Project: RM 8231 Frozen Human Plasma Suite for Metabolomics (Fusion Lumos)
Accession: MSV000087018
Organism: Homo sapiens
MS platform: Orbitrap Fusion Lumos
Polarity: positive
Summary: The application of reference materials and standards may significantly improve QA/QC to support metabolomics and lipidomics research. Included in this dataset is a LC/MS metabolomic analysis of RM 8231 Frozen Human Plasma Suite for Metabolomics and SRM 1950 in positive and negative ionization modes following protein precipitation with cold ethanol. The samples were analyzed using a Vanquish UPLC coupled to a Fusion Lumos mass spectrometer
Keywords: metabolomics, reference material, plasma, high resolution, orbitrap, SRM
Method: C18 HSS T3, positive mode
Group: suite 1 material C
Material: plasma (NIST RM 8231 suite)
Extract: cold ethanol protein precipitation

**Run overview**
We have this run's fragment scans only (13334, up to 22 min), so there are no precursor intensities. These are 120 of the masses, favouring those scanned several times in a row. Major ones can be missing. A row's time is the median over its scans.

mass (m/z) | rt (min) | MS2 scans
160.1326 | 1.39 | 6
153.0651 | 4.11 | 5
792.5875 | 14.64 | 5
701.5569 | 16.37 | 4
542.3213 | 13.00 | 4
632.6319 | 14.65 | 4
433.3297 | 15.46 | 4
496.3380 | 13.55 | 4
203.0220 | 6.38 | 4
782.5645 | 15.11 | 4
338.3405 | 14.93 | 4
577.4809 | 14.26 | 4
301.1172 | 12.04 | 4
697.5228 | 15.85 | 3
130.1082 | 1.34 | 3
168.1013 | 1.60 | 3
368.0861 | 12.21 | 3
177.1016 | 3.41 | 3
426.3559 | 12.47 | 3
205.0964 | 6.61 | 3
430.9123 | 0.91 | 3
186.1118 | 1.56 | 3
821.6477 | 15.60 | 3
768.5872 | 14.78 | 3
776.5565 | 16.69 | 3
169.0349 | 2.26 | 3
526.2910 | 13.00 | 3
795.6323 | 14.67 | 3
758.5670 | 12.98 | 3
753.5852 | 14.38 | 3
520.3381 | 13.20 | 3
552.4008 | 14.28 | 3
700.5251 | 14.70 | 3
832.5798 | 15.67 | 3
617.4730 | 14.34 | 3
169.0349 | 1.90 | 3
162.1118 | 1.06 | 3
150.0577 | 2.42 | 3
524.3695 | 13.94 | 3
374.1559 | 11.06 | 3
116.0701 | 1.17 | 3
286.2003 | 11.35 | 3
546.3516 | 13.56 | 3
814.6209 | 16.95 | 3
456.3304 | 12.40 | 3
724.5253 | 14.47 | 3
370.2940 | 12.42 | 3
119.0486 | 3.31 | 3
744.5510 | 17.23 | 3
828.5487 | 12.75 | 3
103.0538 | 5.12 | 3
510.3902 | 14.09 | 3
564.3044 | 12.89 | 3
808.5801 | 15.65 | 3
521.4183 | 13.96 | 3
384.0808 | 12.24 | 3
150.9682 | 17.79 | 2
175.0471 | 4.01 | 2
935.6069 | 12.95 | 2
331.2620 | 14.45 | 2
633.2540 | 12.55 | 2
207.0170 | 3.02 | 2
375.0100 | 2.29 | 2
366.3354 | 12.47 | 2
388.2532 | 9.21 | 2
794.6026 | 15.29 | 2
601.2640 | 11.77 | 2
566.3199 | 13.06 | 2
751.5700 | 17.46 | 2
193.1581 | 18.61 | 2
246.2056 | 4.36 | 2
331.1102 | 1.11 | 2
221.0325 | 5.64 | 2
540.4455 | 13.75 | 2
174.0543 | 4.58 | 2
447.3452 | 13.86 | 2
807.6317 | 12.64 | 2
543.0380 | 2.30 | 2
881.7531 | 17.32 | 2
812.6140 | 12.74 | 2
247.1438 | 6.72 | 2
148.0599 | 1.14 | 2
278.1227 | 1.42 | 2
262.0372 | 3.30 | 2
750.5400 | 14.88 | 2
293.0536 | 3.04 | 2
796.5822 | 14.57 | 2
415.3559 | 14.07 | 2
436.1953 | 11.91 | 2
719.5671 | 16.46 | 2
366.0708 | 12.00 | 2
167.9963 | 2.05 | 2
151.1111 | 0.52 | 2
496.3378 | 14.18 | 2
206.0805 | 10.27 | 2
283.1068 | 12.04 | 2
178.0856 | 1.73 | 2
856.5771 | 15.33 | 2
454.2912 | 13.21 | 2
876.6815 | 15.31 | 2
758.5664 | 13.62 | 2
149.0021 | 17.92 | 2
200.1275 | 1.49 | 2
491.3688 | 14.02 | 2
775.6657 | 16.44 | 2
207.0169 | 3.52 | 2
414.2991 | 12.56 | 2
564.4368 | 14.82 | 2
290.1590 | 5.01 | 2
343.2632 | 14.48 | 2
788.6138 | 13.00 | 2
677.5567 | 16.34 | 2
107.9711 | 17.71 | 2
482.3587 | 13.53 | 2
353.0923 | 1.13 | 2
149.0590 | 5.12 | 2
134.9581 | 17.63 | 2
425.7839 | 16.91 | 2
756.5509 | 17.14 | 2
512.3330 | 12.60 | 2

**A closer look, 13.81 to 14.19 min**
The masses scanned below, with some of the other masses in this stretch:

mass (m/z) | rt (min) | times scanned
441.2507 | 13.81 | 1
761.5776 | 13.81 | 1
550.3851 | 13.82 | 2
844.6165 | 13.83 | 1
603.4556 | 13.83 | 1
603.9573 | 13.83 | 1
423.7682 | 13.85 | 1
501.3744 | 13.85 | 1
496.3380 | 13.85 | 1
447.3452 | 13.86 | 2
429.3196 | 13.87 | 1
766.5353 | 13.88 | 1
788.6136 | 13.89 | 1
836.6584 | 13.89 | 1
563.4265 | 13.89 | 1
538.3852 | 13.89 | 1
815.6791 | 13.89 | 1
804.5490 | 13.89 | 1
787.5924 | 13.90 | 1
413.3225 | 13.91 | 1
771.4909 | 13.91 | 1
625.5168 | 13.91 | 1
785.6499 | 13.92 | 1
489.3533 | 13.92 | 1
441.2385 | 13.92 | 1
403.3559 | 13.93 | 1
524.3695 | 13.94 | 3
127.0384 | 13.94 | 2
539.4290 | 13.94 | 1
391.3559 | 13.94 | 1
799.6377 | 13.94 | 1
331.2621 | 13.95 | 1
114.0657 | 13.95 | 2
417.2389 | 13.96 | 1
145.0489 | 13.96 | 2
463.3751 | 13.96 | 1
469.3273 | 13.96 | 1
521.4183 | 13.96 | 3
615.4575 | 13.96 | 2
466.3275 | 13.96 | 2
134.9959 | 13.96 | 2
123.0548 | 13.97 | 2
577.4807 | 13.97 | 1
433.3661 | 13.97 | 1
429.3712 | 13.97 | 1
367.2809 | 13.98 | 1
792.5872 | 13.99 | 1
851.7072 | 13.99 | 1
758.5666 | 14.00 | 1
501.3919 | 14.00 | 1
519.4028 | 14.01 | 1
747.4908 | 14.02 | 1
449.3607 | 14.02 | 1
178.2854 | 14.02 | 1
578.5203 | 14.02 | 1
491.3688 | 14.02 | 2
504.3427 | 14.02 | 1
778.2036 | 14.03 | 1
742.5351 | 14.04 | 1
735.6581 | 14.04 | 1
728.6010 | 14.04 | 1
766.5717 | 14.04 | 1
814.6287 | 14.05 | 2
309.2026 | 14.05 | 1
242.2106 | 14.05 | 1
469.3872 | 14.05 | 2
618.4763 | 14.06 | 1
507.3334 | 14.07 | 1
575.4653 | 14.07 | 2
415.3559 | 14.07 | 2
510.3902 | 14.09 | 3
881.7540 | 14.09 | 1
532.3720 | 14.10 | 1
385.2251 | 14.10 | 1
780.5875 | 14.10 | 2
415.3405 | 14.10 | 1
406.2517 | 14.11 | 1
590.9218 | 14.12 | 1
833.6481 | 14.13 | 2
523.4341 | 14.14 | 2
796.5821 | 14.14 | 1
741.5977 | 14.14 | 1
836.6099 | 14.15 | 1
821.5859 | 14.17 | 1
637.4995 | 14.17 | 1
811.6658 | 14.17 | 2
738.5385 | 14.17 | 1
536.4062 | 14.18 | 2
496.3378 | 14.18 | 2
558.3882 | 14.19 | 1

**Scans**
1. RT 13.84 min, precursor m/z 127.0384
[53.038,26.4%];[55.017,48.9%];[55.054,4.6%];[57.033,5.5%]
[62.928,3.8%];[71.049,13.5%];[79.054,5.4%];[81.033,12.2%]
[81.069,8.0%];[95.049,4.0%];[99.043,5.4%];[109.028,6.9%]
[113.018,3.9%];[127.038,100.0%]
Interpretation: Composition C6H7O3+; not identified further.
Annotated peaks:
- 53.038 = C4H5+ loss of C2H2O3
- 55.017 = C3H3O+ loss of C3H4O2
- 55.054 = C4H7+ loss of C2O3
- 57.033 = C3H5O+ loss of C3H2O2
- 71.049 = C4H7O+ loss of C2O2
- 81.033 = C5H5O+ loss of CH2O2
- 99.043 = C5H7O2+ loss of CO
- 109.028 = C6H5O2+ loss of H2O
- 127.038 = precursor

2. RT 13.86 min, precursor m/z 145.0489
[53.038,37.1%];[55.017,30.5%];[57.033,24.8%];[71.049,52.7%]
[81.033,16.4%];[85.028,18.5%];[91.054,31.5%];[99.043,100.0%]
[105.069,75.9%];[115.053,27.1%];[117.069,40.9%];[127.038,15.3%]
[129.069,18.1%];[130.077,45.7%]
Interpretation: Composition C6H9O4+; not identified further.
Annotated peaks:
- 53.038 = C4H5+ loss of C2H4O4
- 55.017 = C3H3O+ loss of C3H6O3
- 57.033 = C3H5O+ loss of C3H4O3
- 71.049 = C4H7O+ loss of C2H2O3
- 81.033 = C5H5O+ loss of CH2O2 + H2O
- 85.028 = C4H5O2+ loss of C2H4O2
- 99.043 = C5H7O2+ loss of CH2O2
- 127.038 = C6H7O3+ loss of H2O

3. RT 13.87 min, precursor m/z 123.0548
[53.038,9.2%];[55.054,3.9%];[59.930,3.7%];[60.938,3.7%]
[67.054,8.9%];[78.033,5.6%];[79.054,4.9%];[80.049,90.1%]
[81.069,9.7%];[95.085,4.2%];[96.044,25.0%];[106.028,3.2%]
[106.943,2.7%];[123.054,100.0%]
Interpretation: Level 3: C6H6N2O | [M+H]+ | Nicotinamide or isomer | n1cccc(C(N)=O)c1 The spectrum does not separate it from Isonicotinamide (NC(=O)c1ccncc1).
Annotated peaks:
- 53.038 = C4H5+ loss of C2H2N2O
- 78.033 = C5H4N+ loss of CH3NO
- 80.049 = C5H6N+ loss of HNCO
- 96.044 = C5H6NO+ loss of HCN
- 106.028 = C6H4NO+ loss of NH3
- 123.054 = precursor

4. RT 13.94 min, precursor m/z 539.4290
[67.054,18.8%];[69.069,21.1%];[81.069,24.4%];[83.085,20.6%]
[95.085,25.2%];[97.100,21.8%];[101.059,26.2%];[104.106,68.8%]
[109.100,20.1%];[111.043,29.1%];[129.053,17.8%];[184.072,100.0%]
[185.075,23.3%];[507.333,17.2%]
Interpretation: By mass alone: 129.053 C6H9O3+, 111.043 C6H7O2+, 109.100 C8H13+, 104.106 C5H14NO+, 101.059 C5H9O2+, 97.100 C7H13+, 95.085 C7H11+, 83.085 C6H11+, 81.069 C6H9+, 69.069 C5H9+, 67.054 C5H7+. Formula: undetermined. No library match.

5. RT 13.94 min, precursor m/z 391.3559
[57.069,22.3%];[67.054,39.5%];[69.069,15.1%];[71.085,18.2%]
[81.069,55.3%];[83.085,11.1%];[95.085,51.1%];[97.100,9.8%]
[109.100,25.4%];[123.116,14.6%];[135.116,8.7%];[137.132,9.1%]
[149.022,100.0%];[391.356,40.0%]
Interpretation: Composition C26H47O2+; not identified further. Class: Fatty Acyls.
Annotated peaks:
- 57.069 = C4H9+
- 67.054 = C5H7+
- 69.069 = C5H9+
- 71.085 = C5H11+
- 81.069 = C6H9+
- 83.085 = C6H11+
- 95.085 = C7H11+
- 97.100 = C7H13+
- 109.100 = C8H13+
- 123.116 = C9H15+
- 135.116 = C10H15+
- 137.132 = C10H17+
- 391.356 = precursor

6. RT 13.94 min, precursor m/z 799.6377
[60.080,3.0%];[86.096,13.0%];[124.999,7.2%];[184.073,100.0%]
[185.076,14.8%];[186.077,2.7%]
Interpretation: Probably PC O-38:3, C46H88NO7P, as [M+H]+. The selected precursor is its M+1 isotope peak.

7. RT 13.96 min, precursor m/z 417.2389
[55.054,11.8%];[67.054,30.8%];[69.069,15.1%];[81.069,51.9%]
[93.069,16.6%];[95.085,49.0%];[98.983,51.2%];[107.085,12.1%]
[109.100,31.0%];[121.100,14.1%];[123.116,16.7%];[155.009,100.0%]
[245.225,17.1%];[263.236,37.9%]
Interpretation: Ion formula probably C21H38O6P+.
Annotated peaks:
- 55.054 = C4H7+
- 67.054 = C5H7+
- 69.069 = C5H9+
- 81.069 = C6H9+
- 93.069 = C7H9+
- 95.085 = C7H11+
- 98.983 = H4O4P+
- 107.085 = C8H11+
- 109.100 = C8H13+
- 121.100 = C9H13+
- 123.116 = C9H15+
- 155.009 = C3H8O5P+
- 245.225 = C18H29+ loss of C3H9O6P
- 263.236 = C18H31O+ loss of C3H7O5P
Possible structures for C21H37O6P [M+H]+ (probability):
- CPA(18:2(9Z,12Z)/0:0), CCCCCC=CCC=CCCCCCCCC(=O)OCC1COP(=O)(O)O1 (0.32)
- something else (0.68)

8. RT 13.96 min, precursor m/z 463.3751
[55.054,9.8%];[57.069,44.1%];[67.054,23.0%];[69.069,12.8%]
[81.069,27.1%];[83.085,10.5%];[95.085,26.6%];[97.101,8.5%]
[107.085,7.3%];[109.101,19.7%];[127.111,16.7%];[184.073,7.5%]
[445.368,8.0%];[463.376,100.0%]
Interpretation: Formula C29H50O4 ([M+H]+), rings plus double bonds: 5. No structure assigned.
Annotated peaks:
- 55.054 = C4H7+
- 57.069 = C4H9+
- 67.054 = C5H7+
- 69.069 = C5H9+
- 81.069 = C6H9+
- 83.085 = C6H11+
- 95.085 = C7H11+
- 97.101 = C7H13+
- 107.085 = C8H11+
- 109.101 = C8H13+
- 127.111 = C8H15O+
- 463.376 = precursor

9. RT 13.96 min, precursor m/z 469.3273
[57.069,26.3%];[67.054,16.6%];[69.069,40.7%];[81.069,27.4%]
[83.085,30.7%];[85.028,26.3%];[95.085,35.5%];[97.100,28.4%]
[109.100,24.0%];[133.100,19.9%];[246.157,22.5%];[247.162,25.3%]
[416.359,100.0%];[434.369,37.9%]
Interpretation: Ion formula probably C28H46NaO4+. Another ion of the same compound would help confirm this.
Annotated peaks:
- 57.069 = C4H9+
- 67.054 = C5H7+
- 69.069 = C5H9+
- 81.069 = C6H9+
- 83.085 = C6H11+
- 85.028 = C4H5O2+
- 95.085 = C7H11+
- 97.100 = C7H13+
- 109.100 = C8H13+
- 133.100 = C10H13+

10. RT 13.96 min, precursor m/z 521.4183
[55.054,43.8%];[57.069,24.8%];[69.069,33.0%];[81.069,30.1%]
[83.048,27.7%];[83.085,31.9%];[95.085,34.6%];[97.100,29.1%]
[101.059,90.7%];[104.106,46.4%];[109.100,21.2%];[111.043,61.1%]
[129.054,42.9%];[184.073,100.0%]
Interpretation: By mass alone: 129.054 C6H9O3+, 111.043 C6H7O2+, 109.100 C8H13+, 104.106 C5H14NO+, 101.059 C5H9O2+, 97.100 C7H13+, 95.085 C7H11+, 83.085 C6H11+, 83.048 C5H7O+, 81.069 C6H9+, 69.069 C5H9+, 57.069 C4H9+, 55.054 C4H7+. Formula: undetermined. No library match.

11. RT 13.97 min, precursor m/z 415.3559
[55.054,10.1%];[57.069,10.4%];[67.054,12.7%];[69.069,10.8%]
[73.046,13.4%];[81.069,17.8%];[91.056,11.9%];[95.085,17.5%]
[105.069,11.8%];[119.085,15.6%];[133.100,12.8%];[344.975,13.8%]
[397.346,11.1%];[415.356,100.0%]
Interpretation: Composition C28H47O2+; not identified further.
Annotated peaks:
- 55.054 = C4H7+
- 57.069 = C4H9+
- 67.054 = C5H7+
- 69.069 = C5H9+
- 81.069 = C6H9+
- 95.085 = C7H11+
- 105.069 = C8H9+
- 119.085 = C9H11+
- 133.100 = C10H13+
- 415.356 = precursor

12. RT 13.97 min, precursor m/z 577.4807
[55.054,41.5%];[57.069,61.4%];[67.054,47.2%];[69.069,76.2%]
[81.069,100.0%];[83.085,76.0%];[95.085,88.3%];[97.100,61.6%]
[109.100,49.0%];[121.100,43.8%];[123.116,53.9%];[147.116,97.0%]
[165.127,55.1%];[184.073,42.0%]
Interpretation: By mass alone: 147.116 C11H15+, 123.116 C9H15+, 121.100 C9H13+, 109.100 C8H13+, 97.100 C7H13+, 95.085 C7H11+, 83.085 C6H11+, 81.069 C6H9+, 69.069 C5H9+, 67.054 C5H7+, 57.069 C4H9+, 55.054 C4H7+. Formula: undetermined. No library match.

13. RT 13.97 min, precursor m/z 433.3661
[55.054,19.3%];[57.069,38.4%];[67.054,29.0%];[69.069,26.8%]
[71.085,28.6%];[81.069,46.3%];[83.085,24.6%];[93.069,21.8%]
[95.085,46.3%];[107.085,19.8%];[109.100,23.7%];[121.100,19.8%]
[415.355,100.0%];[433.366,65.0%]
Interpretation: Composition C28H49O3+; not identified further.
Annotated peaks:
- 55.054 = C4H7+
- 57.069 = C4H9+
- 67.054 = C5H7+
- 69.069 = C5H9+
- 71.085 = C5H11+
- 81.069 = C6H9+
- 83.085 = C6H11+
- 93.069 = C7H9+
- 95.085 = C7H11+
- 107.085 = C8H11+
- 109.100 = C8H13+
- 121.100 = C9H13+
- 415.355 = C28H47O2+ loss of H2O
- 433.366 = precursor

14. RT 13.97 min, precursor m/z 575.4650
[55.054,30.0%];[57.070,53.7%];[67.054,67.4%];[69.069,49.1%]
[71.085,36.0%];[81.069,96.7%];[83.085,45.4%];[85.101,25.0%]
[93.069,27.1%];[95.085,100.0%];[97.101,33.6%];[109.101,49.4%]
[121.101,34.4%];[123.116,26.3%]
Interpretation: Ion formula probably C36H63O5+. Class: Glycerolipids.
Annotated peaks:
- 55.054 = C4H7+
- 57.070 = C4H9+
- 67.054 = C5H7+
- 69.069 = C5H9+
- 71.085 = C5H11+
- 81.069 = C6H9+
- 83.085 = C6H11+
- 85.101 = C6H13+
- 93.069 = C7H9+
- 95.085 = C7H11+
- 97.101 = C7H13+
- 109.101 = C8H13+
- 121.101 = C9H13+
- 123.116 = C9H15+

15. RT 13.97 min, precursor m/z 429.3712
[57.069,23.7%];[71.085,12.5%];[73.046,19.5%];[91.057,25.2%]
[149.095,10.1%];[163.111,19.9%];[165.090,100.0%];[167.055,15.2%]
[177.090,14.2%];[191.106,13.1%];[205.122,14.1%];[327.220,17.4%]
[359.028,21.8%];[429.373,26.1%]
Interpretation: Ion formula probably C29H49O2+.
Annotated peaks:
- 57.069 = C4H9+
- 71.085 = C5H11+
- 149.095 = C10H13O+
- 163.111 = C11H15O+
- 165.090 = C10H13O2+
- 177.090 = C11H13O2+
- 191.106 = C12H15O2+
- 205.122 = C13H17O2+
- 429.373 = precursor
Possible structures (probability):
- Cc1c(C)c2c(c(C)c1O)C=CC(C)(CCCC(C)CCCC(C)CCCC(C)C)O2 as [M+H]+ (0.14)
- Cc1c(C)c2c(c(C)c1O)CCC(C)(CCCC(C)CCCC(C)CCCC(C)(C)O)O2 as [M+H-H2O]+ (0.09)
- something else (0.77)

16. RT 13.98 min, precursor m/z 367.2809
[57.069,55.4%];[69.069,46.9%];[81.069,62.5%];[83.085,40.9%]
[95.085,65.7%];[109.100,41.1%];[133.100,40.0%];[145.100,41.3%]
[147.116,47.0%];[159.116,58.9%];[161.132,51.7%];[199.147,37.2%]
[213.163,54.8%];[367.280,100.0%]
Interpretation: By mass alone: 161.132 C12H17+, 159.116 C12H15+, 147.116 C11H15+, 145.100 C11H13+, 133.100 C10H13+, 109.100 C8H13+, 95.085 C7H11+, 83.085 C6H11+, 81.069 C6H9+, 69.069 C5H9+, 57.069 C4H9+. Formula: undetermined. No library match.

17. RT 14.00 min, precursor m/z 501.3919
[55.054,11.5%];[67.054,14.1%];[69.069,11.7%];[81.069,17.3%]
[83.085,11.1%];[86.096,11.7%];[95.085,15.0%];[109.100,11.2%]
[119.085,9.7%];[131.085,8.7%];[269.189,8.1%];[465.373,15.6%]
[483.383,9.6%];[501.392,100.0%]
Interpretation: By mass alone: 131.085 C10H11+, 119.085 C9H11+, 109.100 C8H13+, 95.085 C7H11+, 86.096 C5H12N+, 83.085 C6H11+, 81.069 C6H9+, 69.069 C5H9+, 67.054 C5H7+, 55.054 C4H7+. Formula: undetermined. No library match.

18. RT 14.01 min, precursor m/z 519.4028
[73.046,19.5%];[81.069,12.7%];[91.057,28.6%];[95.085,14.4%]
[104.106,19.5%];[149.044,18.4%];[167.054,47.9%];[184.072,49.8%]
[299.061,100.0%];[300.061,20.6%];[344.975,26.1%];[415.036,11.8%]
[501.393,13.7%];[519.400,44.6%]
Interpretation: By mass alone: 104.106 C5H14NO+, 95.085 C7H11+, 81.069 C6H9+. Formula: undetermined. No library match.

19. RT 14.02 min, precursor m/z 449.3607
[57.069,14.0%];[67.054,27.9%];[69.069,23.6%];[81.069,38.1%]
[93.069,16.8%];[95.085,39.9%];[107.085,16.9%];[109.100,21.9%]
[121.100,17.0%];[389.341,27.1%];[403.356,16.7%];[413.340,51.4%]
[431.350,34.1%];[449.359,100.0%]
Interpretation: Composition C28H49O4+; not identified further.
Annotated peaks:
- 57.069 = C4H9+
- 67.054 = C5H7+
- 69.069 = C5H9+
- 81.069 = C6H9+
- 93.069 = C7H9+
- 95.085 = C7H11+
- 107.085 = C8H11+
- 109.100 = C8H13+
- 121.100 = C9H13+
- 449.359 = precursor

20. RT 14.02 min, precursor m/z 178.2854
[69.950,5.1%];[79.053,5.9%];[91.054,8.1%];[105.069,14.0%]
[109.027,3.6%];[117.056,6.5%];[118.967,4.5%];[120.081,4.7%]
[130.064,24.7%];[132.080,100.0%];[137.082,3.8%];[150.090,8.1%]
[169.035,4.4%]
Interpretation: Formula: undetermined. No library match.

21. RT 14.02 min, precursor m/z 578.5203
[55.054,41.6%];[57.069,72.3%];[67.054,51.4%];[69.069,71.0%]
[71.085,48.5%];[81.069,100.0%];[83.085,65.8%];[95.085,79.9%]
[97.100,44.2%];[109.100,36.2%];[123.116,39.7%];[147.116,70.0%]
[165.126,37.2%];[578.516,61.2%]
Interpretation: Ion formula probably C37H69O4+.

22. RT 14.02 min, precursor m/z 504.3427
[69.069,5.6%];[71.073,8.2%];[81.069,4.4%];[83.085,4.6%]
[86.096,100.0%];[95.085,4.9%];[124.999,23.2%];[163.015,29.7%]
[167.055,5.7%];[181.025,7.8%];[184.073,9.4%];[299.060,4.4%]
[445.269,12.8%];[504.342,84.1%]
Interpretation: Ion formula probably C26H51NO6P+. Class: Glycerophospholipids.
Annotated peaks:
- 69.069 = C5H9+
- 81.069 = C6H9+
- 83.085 = C6H11+
- 86.096 = C5H12N+
- 95.085 = C7H11+
- 124.999 = C2H6O4P+
- 163.015 = C5H8O4P+
- 181.025 = C5H10O5P+
- 184.073 = C5H15NO4P+
- 445.269 = C23H42O6P+ loss of C3H9N
- 504.342 = precursor

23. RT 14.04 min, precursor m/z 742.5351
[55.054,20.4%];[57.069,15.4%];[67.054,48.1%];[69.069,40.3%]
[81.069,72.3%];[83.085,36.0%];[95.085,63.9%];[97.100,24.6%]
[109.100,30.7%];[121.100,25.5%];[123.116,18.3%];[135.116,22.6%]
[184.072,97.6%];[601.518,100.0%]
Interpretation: Composition C41H77NO8P+; not identified further. Class: Glycerophospholipids.
Annotated peaks:
- 55.054 = C4H7+
- 57.069 = C4H9+
- 67.054 = C5H7+
- 69.069 = C5H9+
- 81.069 = C6H9+
- 83.085 = C6H11+
- 95.085 = C7H11+
- 97.100 = C7H13+
- 109.100 = C8H13+
- 121.100 = C9H13+
- 123.116 = C9H15+
- 135.116 = C10H15+
- 184.072 = C5H15NO4P+

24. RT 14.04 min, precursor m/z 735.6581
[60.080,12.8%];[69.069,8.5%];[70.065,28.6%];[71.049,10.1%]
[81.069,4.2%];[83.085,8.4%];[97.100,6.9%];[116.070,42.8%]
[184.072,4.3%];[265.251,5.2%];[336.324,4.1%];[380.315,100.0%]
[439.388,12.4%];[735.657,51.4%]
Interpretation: Formula candidates: C45H87N2O5+ 0.73. Under C45H87N2O5+: fragment formulas: 439.388 C26H51N2O3+, 380.315 C23H42NO3+, 336.324 C22H42NO+, 265.251 C18H33O+, 116.070 C5H10NO2+, 97.100 C7H13+, 83.085 C6H11+, 81.069 C6H9+, 71.049 C4H7O+, 70.065 C4H8N+, 69.069 C5H9+, 60.080 C3H10N+. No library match.

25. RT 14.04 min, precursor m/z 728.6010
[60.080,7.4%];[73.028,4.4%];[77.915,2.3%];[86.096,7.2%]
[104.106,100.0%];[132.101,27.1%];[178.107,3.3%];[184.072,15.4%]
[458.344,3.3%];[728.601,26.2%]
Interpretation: Ion formula probably C42H82NO8+.
Annotated peaks:
- 60.080 = C3H10N+
- 73.028 = C3H5O2+
- 86.096 = C5H12N+
- 104.106 = C5H14NO+
- 132.101 = C6H14NO2+
- 728.601 = precursor

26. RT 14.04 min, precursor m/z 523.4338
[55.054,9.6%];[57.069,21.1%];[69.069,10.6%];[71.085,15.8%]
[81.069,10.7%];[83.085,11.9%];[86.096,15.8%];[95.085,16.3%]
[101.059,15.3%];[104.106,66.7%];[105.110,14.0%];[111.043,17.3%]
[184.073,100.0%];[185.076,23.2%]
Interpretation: By mass alone: 111.043 C6H7O2+, 104.106 C5H14NO+, 101.059 C5H9O2+, 95.085 C7H11+, 86.096 C5H12N+, 83.085 C6H11+, 81.069 C6H9+, 71.085 C5H11+, 69.069 C5H9+, 57.069 C4H9+, 55.054 C4H7+. Formula: undetermined. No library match.

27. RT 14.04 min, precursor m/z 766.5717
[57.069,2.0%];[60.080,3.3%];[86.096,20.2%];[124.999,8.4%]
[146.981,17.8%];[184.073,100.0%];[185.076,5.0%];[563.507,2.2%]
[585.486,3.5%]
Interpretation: Composition C44H81NO7P+; not identified further. Class: Glycerophospholipids.
Annotated peaks:
- 86.096 = C5H12N+
- 124.999 = C2H6O4P+
- 184.073 = C5H15NO4P+

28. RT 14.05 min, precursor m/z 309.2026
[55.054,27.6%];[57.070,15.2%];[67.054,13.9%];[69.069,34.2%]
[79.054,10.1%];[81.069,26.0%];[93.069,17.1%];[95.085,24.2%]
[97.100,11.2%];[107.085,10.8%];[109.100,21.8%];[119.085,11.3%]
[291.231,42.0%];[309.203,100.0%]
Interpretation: Composition C16H30NaO4+; not identified further. This scan alone may not settle the call.
Annotated peaks:
- 55.054 = C4H7+
- 57.070 = C4H9+
- 67.054 = C5H7+
- 69.069 = C5H9+
- 79.054 = C6H7+
- 81.069 = C6H9+
- 93.069 = C7H9+
- 95.085 = C7H11+
- 97.100 = C7H13+
- 107.085 = C8H11+
- 109.100 = C8H13+
- 119.085 = C9H11+
- 309.203 = precursor

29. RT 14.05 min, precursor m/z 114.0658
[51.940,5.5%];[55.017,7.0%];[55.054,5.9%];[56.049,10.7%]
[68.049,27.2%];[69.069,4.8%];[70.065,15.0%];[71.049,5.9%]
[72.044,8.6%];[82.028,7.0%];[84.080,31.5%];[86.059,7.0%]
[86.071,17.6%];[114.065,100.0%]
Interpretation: Likely formula C4H7N3O ([M+H]+, ion C4H8N3O+).

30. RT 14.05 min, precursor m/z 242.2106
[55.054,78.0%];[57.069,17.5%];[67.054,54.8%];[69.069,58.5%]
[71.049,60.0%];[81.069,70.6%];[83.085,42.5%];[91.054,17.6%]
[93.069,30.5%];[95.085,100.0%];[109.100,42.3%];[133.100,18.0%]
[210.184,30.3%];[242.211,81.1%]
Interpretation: Composition C14H28NO2+; not identified further.
Annotated peaks:
- 55.054 = C4H7+ loss of C10H21NO2
- 57.069 = C4H9+ loss of C10H19NO2
- 67.054 = C5H7+ loss of C9H21NO2
- 69.069 = C5H9+ loss of C9H19NO2
- 71.049 = C4H7O+ loss of C10H21NO
- 81.069 = C6H9+ loss of C8H19NO2
- 83.085 = C6H11+ loss of C8H17NO2
- 91.054 = C7H7+
- 93.069 = C7H9+
- 95.085 = C7H11+ loss of C7H17NO2
- 109.100 = C8H13+ loss of C6H15NO2
- 133.100 = C10H13+
- 210.184 = C13H24NO+ loss of CH4O
- 242.211 = precursor

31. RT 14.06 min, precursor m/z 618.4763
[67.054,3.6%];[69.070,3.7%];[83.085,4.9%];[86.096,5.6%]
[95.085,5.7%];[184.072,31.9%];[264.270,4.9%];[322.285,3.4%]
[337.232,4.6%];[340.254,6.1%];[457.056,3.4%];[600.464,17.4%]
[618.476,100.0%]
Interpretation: Neutral losses: H2O to 600.464. By mass alone: 95.085 C7H11+, 86.096 C5H12N+, 83.085 C6H11+, 69.070 C5H9+, 67.054 C5H7+. Formula: undetermined. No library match.

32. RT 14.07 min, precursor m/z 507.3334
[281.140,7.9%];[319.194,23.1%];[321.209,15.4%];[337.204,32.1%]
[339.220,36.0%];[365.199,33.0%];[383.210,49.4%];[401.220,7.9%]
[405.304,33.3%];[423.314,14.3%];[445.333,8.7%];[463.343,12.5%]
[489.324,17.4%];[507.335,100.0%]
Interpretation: Neutral losses: CO2 to 463.343. Formula candidates: C27H47N4O3S+ 0.10. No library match.

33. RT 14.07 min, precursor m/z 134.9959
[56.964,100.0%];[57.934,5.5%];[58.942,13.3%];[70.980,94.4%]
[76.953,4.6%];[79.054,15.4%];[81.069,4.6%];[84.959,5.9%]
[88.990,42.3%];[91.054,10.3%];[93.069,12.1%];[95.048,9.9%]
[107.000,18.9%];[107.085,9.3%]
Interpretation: Probably not a sample metabolite as such: calcium adduct ion, CaC2H7O4+.

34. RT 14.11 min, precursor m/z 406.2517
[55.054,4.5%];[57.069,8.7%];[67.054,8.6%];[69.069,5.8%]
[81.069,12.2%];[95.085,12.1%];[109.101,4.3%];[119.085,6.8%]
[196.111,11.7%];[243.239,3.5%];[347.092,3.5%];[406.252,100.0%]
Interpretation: Ion formula probably C30H32N+.
Annotated peaks:
- 55.054 = C4H7+
- 57.069 = C4H9+
- 67.054 = C5H7+
- 69.069 = C5H9+
- 81.069 = C6H9+
- 95.085 = C7H11+
- 109.101 = C8H13+
- 119.085 = C9H11+
- 196.111 = C14H14N+
- 406.252 = precursor
Possible structures for C30H31N [M+H]+ (probability):
- diAMS, CC(C)(c1ccccc1)c1ccc(Nc2ccc(C(C)(C)c3ccccc3)cc2)cc1 (0.14)
- something else (0.86)

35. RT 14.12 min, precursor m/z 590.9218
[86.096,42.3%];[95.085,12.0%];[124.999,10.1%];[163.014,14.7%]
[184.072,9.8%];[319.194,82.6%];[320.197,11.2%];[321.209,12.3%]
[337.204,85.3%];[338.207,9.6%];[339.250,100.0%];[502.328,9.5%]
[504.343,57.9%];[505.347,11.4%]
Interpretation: By mass alone: 95.085 C7H11+, 86.096 C5H12N+. Formula: undetermined. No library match.

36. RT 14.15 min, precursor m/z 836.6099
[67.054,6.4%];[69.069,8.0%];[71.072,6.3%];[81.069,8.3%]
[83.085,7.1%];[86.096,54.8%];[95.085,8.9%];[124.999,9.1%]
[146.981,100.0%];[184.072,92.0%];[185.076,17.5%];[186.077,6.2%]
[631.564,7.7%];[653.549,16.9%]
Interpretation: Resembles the [M+Na]+ spectrum of PC 34:1 (m/z 782.5670); the precursor differs by +C4H6. Formula C46H88NO8P, [M+Na]+. The formula is firmer than the structure.
Annotated peaks:
- 81.069 = C6H9+
- 83.085 = C6H11+
- 86.096 = C5H12N+
- 95.085 = C7H11+
- 146.981 = C2H5NaO4P+

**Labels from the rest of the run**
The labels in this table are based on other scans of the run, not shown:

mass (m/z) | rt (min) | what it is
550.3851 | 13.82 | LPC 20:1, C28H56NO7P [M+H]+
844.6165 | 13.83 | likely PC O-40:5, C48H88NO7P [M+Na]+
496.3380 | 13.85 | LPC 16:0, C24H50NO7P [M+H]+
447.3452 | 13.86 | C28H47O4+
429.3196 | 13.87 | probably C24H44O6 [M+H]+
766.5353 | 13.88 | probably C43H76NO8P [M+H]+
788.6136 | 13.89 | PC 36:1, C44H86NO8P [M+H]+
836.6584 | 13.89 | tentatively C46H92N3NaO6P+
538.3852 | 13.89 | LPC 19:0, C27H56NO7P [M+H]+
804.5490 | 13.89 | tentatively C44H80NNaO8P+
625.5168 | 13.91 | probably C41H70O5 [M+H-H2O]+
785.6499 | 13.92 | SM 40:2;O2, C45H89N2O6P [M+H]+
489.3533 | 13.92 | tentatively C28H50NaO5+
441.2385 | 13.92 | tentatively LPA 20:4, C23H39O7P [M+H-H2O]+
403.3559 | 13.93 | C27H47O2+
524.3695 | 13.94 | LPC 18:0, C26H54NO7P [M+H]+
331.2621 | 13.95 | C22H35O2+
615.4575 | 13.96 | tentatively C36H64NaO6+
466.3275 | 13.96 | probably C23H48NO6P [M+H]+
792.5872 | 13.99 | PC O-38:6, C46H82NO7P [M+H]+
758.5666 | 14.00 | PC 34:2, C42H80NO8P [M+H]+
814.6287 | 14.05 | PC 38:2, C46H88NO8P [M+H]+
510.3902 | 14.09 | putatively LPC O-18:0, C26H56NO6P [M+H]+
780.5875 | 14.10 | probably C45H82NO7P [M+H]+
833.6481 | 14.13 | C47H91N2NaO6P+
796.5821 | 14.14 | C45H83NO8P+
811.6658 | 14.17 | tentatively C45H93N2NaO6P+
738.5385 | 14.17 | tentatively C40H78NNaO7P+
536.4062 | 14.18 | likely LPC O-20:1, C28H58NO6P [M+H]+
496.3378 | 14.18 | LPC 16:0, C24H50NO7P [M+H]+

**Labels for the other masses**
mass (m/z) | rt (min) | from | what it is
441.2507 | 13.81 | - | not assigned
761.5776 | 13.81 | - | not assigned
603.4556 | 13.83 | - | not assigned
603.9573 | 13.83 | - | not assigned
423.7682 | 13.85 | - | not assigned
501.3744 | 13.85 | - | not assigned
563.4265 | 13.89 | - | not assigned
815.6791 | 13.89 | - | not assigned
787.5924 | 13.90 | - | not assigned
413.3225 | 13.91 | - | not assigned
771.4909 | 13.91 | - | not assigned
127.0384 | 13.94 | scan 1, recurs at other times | C6H7O3+ (perhaps background, or a peak's tail)
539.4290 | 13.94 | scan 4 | not assigned
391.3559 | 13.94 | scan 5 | C26H47O2+
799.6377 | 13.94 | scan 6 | perhaps an isotope peak of C46H89NO7P+
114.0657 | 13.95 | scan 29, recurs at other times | probably C4H7N3O [M+H]+ (perhaps background, or a peak's tail)
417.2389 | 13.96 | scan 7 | tentatively C21H38O6P+
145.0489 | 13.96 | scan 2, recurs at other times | C6H9O4+ (perhaps background, or a peak's tail)
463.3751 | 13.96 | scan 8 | probably C29H50O4 [M+H]+
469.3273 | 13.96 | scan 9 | tentatively C28H46NaO4+
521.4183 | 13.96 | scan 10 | not assigned
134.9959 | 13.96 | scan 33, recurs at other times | probably a calcium adduct ion (perhaps background, or a peak's tail)
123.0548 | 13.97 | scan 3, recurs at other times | tentatively Nicotinamide or an isomer, C6H6N2O [M+H]+ (perhaps background, or a peak's tail)
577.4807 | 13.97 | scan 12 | not assigned
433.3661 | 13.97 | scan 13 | C28H49O3+
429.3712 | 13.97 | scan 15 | tentatively C29H49O2+
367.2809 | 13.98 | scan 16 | not assigned
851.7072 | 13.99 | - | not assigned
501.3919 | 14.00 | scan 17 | not assigned
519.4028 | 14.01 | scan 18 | not assigned
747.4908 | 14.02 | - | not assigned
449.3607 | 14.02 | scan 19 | C28H49O4+
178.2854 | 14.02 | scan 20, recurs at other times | not assigned (perhaps background, or a peak's tail)
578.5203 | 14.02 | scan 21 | perhaps an isotope peak of C37H69O4+
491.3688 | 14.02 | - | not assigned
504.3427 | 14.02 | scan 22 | tentatively C26H51NO6P+
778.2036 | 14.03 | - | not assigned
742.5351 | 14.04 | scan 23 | C41H77NO8P+
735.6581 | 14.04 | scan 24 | not assigned
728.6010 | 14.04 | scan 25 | tentatively C42H82NO8+
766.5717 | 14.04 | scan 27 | C44H81NO7P+
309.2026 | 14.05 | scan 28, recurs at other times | probably C16H30NaO4+ (perhaps background, or a peak's tail)
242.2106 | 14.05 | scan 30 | C14H28NO2+
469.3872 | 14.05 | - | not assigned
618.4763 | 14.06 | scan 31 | not assigned
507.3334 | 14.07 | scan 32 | not assigned
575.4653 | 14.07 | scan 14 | tentatively C36H63O5+
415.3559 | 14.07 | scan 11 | C28H47O2+
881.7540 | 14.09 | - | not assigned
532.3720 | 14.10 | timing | probably [M+Na]+ of the molecule that gives 510.3902 (putatively LPC O-18:0)
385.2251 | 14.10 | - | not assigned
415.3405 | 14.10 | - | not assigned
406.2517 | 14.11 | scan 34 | tentatively C30H32N+
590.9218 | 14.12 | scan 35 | not assigned
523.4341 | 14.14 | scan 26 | not assigned
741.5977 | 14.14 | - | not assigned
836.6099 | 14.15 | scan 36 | probably C46H88NO8P [M+Na]+
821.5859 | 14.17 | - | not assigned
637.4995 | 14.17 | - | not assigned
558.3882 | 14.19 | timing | probably [M+Na]+ of the molecule that gives 536.4062 (likely LPC O-20:1)

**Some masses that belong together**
- At 14.09 min, 2 masses probably come from one molecule, putatively LPC O-18:0 (C26H56NO6P): 510.3902 [M+H]+ and 532.3720 [M+Na]+.
- At 14.18 min, 2 masses probably come from one molecule, likely LPC O-20:1 (C28H58NO6P): 536.4062 [M+H]+ and 558.3882 [M+Na]+.